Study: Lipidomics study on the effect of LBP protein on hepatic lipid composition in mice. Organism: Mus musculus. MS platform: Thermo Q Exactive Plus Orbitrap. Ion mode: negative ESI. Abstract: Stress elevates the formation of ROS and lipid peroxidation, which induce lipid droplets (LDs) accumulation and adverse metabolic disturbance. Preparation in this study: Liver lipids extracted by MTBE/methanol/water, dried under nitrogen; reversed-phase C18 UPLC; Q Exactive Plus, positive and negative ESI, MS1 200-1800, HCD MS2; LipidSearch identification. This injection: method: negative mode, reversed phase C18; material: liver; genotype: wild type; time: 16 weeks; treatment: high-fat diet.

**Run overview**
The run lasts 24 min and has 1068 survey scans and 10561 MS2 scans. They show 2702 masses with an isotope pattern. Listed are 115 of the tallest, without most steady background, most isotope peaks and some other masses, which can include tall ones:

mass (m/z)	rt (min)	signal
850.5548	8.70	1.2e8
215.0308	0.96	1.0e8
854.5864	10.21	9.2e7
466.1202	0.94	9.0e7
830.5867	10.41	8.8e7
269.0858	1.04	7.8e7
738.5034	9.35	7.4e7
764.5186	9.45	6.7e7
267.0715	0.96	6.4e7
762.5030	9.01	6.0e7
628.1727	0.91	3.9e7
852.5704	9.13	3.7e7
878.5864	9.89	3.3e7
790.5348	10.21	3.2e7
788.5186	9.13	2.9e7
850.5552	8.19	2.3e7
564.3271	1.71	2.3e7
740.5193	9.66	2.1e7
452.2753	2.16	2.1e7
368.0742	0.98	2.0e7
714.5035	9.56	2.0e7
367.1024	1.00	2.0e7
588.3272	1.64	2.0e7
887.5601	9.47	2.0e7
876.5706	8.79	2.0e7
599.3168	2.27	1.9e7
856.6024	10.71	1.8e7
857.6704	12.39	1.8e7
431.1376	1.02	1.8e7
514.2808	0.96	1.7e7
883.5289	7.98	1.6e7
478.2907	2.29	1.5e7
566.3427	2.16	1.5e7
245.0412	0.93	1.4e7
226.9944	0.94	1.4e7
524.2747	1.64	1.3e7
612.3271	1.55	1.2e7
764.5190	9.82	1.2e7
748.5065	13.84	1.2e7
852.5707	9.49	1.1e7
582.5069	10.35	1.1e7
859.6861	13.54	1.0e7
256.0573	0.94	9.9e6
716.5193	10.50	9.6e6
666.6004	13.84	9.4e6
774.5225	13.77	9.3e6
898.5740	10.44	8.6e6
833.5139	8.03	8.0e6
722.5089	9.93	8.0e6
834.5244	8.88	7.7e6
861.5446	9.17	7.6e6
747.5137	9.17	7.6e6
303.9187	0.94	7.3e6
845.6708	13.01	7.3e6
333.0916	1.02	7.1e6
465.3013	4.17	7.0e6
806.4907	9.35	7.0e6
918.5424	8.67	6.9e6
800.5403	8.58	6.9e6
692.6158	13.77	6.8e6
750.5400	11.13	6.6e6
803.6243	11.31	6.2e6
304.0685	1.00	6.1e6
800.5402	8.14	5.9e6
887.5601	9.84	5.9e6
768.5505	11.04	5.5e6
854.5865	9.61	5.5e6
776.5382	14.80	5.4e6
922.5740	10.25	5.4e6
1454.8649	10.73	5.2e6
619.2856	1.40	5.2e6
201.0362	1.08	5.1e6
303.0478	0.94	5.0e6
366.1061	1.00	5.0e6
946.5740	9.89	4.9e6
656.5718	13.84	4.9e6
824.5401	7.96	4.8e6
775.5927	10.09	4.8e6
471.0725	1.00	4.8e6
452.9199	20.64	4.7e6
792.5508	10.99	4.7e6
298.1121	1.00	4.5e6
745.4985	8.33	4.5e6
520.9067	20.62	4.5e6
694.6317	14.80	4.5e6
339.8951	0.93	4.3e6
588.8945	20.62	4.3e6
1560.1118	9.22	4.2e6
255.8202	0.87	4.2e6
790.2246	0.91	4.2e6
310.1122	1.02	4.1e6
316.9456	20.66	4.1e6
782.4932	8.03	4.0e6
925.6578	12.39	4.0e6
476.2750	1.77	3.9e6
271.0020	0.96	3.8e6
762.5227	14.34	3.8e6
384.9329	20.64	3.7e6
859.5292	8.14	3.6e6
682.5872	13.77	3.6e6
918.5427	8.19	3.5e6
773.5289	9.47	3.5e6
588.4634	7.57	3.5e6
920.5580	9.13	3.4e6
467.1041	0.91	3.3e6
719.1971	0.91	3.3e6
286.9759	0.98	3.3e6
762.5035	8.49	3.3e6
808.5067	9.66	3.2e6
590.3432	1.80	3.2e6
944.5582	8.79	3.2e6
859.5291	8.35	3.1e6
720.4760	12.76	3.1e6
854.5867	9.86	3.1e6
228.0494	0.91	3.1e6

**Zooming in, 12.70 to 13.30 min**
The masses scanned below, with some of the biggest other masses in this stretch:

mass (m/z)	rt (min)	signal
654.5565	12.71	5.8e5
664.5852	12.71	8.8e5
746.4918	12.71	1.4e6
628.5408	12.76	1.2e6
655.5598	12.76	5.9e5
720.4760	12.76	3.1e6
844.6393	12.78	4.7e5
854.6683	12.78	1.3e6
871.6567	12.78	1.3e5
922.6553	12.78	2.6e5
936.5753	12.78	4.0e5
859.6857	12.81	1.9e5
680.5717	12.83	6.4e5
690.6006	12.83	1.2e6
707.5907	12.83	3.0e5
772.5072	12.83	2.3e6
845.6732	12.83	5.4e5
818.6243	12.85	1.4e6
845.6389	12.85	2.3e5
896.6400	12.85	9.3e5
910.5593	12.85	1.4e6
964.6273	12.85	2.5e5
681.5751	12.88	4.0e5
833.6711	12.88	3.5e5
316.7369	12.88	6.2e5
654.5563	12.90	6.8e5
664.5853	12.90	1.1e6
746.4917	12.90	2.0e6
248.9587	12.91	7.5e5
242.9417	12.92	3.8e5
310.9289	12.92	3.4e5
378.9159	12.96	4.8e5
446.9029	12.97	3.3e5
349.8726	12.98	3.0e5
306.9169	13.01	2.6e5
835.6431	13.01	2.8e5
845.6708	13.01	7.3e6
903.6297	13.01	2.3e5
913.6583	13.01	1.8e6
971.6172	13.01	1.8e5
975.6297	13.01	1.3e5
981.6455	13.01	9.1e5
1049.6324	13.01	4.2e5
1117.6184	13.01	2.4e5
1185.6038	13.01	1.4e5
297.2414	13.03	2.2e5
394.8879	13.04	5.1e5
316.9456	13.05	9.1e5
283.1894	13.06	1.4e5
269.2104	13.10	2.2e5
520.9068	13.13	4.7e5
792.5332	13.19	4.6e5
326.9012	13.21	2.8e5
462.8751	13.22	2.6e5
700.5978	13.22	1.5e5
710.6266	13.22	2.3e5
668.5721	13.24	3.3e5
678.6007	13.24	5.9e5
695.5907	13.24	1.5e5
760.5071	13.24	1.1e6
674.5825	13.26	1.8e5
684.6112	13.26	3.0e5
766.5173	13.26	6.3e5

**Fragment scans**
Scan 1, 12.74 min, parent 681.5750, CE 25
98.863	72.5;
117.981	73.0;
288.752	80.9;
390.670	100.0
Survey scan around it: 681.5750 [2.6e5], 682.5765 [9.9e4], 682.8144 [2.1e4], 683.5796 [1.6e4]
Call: Likely inorganic or metal-containing ion.

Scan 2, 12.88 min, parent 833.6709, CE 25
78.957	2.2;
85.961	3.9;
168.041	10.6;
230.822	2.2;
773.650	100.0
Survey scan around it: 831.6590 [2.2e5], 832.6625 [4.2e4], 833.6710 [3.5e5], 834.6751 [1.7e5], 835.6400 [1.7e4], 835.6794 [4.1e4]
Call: sphingomyelin; SM 40:0;O2; C45H93N2O6P; [M+HCOO]-.
Peaks:
- 773.650 = C44H90N2O6P-
- 168.041 = C4H11NO4P-

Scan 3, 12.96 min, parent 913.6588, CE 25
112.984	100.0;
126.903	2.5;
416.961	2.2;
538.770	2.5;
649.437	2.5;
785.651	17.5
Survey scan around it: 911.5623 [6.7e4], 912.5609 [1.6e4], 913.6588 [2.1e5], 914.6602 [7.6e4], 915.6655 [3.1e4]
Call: Tentative composition C48H95N2NaO10P-. This ion alone may not settle the call.
Peaks:
- 112.984 = C2H2NaO4-

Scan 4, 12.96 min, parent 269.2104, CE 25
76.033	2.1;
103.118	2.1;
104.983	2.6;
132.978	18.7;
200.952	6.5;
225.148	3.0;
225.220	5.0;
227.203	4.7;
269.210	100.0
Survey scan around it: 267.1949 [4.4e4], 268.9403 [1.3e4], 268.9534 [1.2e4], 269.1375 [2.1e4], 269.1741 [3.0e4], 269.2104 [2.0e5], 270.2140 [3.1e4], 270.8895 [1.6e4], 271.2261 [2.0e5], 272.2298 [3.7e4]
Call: Ion formula C16H29O3-; adduct and structure open. A better scan would help confirm this.

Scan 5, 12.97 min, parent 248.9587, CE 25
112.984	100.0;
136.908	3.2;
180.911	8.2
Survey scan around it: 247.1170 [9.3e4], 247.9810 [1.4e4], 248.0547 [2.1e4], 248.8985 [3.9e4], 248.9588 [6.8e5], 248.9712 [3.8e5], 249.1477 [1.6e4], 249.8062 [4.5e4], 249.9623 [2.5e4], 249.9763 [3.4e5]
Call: Likely inorganic or metal-containing ion. A better scan would help confirm this.

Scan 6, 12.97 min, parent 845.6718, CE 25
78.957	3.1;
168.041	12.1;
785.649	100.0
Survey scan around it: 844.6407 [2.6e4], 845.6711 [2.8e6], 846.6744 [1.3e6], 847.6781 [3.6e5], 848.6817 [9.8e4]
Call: Likely formula C46H93N2O6P ([M+HCOO]-, ion C47H94N2O8P-). Class: Sphingolipids.
Peaks:
- 785.649 = C45H90N2O6P-
- 168.041 = C4H11NO4P-

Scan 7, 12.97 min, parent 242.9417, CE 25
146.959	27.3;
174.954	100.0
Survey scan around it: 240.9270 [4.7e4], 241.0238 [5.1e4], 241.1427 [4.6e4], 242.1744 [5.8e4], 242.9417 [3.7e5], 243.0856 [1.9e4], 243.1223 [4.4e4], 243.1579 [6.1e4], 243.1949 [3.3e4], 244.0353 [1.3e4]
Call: Likely inorganic or metal-containing ion. A better scan would help confirm this.

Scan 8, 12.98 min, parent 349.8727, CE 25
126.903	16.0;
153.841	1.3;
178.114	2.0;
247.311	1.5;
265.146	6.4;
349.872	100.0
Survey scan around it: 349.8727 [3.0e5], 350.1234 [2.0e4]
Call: Likely inorganic or metal-containing ion. A better scan would help confirm this.

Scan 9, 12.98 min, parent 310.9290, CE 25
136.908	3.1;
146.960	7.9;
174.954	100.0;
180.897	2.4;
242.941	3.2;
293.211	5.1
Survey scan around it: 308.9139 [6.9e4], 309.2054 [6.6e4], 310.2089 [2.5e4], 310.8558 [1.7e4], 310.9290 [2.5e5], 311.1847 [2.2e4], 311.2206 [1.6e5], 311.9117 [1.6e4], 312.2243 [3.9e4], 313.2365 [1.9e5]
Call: Likely inorganic or metal-containing ion.

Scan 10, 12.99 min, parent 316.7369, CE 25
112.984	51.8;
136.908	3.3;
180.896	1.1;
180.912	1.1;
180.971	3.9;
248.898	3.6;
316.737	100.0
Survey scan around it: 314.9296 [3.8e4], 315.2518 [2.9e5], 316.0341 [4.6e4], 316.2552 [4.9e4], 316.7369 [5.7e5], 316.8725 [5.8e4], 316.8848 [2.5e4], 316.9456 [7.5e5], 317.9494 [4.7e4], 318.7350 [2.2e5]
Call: Likely inorganic or metal-containing ion. The spectrum may be mixed.

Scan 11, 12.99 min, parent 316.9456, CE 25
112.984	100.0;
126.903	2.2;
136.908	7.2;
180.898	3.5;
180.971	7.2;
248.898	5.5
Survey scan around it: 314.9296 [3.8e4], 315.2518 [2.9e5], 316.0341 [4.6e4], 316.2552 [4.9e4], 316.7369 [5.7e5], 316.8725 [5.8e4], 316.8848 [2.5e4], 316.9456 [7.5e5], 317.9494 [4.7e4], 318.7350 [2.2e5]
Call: Likely inorganic or metal-containing ion.

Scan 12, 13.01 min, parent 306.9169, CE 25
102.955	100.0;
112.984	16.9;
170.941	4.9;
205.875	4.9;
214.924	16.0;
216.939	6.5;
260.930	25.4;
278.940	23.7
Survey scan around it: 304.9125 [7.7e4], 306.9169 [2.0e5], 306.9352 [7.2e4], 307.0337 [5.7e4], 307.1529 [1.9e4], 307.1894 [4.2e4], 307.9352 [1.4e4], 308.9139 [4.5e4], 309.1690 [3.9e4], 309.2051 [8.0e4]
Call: Likely inorganic or metal-containing ion.

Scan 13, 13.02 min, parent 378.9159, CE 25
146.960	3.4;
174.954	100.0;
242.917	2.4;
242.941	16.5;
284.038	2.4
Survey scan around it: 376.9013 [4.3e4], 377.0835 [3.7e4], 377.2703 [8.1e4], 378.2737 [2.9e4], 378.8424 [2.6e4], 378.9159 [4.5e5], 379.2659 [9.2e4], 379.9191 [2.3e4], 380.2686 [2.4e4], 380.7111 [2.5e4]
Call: Likely inorganic or metal-containing ion.

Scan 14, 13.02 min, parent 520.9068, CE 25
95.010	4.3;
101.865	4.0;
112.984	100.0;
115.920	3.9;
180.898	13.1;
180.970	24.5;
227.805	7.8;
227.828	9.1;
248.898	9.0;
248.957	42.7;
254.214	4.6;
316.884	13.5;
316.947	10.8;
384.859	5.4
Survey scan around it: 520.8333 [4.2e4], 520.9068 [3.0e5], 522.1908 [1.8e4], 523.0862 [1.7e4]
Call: Likely inorganic or metal-containing ion.

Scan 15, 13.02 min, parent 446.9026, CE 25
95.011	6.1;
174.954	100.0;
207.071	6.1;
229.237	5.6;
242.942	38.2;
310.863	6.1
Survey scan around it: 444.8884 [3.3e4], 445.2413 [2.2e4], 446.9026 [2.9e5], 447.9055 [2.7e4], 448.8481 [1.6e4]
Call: Likely inorganic or metal-containing ion.

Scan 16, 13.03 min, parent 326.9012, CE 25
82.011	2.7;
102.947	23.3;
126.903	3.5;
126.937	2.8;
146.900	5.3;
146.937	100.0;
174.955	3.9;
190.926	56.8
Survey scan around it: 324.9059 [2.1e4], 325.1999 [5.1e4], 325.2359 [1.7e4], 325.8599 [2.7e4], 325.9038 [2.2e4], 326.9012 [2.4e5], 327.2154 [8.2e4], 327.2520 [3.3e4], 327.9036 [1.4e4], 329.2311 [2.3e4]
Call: Likely inorganic or metal-containing ion.

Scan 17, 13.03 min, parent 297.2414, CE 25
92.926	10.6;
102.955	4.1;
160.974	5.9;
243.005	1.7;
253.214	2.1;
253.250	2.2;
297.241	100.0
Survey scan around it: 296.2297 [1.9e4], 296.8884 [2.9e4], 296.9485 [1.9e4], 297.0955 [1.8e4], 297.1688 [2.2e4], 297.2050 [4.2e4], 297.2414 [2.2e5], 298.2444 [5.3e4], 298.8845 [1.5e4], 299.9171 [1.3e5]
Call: Likely inorganic or metal-containing ion.

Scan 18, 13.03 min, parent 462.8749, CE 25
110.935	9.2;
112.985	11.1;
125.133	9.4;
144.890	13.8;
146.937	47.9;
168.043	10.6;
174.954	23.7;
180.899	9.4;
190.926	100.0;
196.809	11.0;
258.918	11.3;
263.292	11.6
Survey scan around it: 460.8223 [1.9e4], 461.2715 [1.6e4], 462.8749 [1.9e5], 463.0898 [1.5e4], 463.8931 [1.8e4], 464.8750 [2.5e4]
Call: Likely inorganic or metal-containing ion.

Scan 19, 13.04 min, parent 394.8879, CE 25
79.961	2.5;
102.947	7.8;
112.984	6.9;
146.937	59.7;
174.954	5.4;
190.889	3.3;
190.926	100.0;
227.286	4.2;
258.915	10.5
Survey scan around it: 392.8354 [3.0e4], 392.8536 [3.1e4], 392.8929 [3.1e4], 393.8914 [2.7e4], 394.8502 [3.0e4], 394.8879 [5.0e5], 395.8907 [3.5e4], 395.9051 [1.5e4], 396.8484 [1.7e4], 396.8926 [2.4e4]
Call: Likely inorganic or metal-containing ion.

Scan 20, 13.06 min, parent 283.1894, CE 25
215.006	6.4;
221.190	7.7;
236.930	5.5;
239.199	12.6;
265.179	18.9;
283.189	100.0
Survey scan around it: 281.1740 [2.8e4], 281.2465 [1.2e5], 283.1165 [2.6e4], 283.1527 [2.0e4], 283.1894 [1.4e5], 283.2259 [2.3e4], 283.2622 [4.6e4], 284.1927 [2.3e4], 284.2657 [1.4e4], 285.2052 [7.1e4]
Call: Likely formula C16H28O4 ([M-H]-, ion C16H27O4-).
Peaks:
- 283.189 = C16H27O4- (precursor)
- 265.179 = C16H25O3-
- 239.199 = C15H27O2-
- 221.190 = C15H25O-

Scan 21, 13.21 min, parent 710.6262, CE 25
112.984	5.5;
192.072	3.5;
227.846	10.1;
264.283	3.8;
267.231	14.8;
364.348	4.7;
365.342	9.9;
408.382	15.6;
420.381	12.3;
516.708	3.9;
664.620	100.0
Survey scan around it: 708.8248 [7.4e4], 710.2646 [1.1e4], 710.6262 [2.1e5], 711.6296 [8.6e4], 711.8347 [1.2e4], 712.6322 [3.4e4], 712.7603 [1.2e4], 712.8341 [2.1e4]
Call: Ion formula C43H84NO6-; adduct and structure open. Class: Sphingolipids.
Peaks:
- 664.620 = C42H82NO4-
- 420.381 = C27H50NO2-
- 408.382 = C26H50NO2-
- 267.231 = C17H31O2-

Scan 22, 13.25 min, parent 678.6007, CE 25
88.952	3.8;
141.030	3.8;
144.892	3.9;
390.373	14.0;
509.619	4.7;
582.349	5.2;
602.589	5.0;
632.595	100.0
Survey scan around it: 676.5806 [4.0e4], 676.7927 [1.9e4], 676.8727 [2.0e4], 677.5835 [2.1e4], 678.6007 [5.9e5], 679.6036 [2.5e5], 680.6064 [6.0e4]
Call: Ion formula C42H80NO5-; adduct and structure open.
Peaks:
- 632.595 = C41H78NO3-

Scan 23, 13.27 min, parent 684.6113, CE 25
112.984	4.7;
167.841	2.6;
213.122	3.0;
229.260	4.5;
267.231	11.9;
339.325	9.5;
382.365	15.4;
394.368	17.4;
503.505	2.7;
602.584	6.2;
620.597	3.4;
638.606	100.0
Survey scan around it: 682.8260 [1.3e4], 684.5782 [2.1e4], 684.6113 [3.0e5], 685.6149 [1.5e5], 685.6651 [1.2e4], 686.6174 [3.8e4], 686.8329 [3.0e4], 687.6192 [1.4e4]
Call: Ion formula C41H82NO6-; adduct and structure open. Class: Sphingolipids.
Peaks:
- 638.606 = C40H80NO4-
- 602.584 = C40H76NO2-
- 382.365 = C24H48NO2-
- 339.325 = C22H43O2-
- 267.231 = C17H31O2-

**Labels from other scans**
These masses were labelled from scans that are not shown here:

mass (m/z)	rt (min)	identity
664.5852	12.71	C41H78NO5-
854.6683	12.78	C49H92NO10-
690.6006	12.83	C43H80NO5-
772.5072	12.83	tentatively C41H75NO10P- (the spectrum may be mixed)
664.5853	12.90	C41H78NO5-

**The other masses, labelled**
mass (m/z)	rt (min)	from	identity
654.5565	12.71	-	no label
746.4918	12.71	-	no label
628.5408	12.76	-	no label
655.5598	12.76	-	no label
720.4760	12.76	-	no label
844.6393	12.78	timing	probably [M+Cl]- of the molecule that gives 854.6683 (C48H91NO8)
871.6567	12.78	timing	probably [M+NO3]- of the molecule that gives 854.6683 (C48H91NO8)
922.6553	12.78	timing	probably [M+HCOO+HCOONa]- of the molecule that gives 854.6683 (C48H91NO8)
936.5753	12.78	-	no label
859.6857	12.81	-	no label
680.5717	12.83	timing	probably [M+Cl]- of the molecule that gives 690.6006 (C42H79NO3)
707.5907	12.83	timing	probably [M+NO3]- of the molecule that gives 690.6006 (C42H79NO3)
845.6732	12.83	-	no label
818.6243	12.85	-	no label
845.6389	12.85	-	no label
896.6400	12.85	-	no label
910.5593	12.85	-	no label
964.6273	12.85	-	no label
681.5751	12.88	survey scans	probably an isotope peak of 680.5717
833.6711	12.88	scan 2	SM 40:0;O2, C45H93N2O6P [M+HCOO]-
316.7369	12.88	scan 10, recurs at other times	probably an inorganic or metal-containing ion (perhaps background, or a peak's tail)
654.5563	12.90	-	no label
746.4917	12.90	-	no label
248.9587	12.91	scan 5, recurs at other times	probably an inorganic or metal-containing ion (perhaps background, or a peak's tail)
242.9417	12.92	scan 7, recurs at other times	probably an inorganic or metal-containing ion (perhaps background, or a peak's tail)
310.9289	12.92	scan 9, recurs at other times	probably an inorganic or metal-containing ion (perhaps background, or a peak's tail)
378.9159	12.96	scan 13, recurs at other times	probably an inorganic or metal-containing ion (perhaps background, or a peak's tail)
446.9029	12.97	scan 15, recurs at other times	probably an inorganic or metal-containing ion (perhaps background, or a peak's tail)
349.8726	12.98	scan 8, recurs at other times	probably an inorganic or metal-containing ion (perhaps background, or a peak's tail)
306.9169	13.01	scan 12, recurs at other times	probably an inorganic or metal-containing ion (perhaps background, or a peak's tail)
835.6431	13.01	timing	probably [M+Cl]- of the molecule that gives 845.6708 (C46H93N2O6P)
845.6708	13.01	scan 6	probably C46H93N2O6P [M+HCOO]-
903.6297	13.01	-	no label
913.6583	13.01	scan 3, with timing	probably [M+HCOO+HCOONa]- of the molecule that gives 845.6708 (C46H93N2O6P)
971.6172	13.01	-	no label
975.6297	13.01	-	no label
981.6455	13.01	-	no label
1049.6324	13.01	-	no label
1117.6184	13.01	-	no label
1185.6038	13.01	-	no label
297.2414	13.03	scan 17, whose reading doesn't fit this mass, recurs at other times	no label (perhaps background, or a peak's tail)
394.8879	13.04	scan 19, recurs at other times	probably an inorganic or metal-containing ion (perhaps background, or a peak's tail)
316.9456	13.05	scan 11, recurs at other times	probably an inorganic or metal-containing ion (perhaps background, or a peak's tail)
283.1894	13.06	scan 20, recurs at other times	probably C16H28O4 [M-H]- (perhaps background, or a peak's tail)
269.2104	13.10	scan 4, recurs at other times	probably C16H29O3- (perhaps background, or a peak's tail)
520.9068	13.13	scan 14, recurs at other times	probably an inorganic or metal-containing ion (perhaps background, or a peak's tail)
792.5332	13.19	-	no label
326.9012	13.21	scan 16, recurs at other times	probably an inorganic or metal-containing ion (perhaps background, or a peak's tail)
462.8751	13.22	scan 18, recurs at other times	probably an inorganic or metal-containing ion (perhaps background, or a peak's tail)
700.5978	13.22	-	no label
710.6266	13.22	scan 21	C43H84NO6-
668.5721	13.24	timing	probably [M+Cl]- of the molecule that gives 678.6007 (C41H79NO3)
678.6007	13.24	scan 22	C42H80NO5-, which with 668.5721 and 695.5907 fits [M+HCOO]- of C41H79NO3
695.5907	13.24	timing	probably [M+NO3]- of the molecule that gives 678.6007 (C41H79NO3)
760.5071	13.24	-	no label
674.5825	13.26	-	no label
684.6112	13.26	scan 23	C41H82NO6-
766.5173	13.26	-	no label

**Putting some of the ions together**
- At 12.78 min, 4 masses probably come from one molecule, C48H91NO8: 854.6683 [M+HCOO]-, 844.6393 [M+Cl]-, 871.6567 [M+NO3]- and 922.6553 [M+HCOO+HCOONa]-.
- At 12.83 min, 3 masses probably come from one molecule, C42H79NO3: 690.6006 [M+HCOO]-, 680.5717 [M+Cl]- and 707.5907 [M+NO3]-.
- At 13.01 min, 3 masses probably come from one molecule, C46H93N2O6P: 845.6708 [M+HCOO]-, 835.6431 [M+Cl]- and 913.6583 [M+HCOO+HCOONa]-.
- At 13.24 min, 3 masses probably come from one molecule, C41H79NO3: 678.6007 [M+HCOO]-, 668.5721 [M+Cl]- and 695.5907 [M+NO3]-.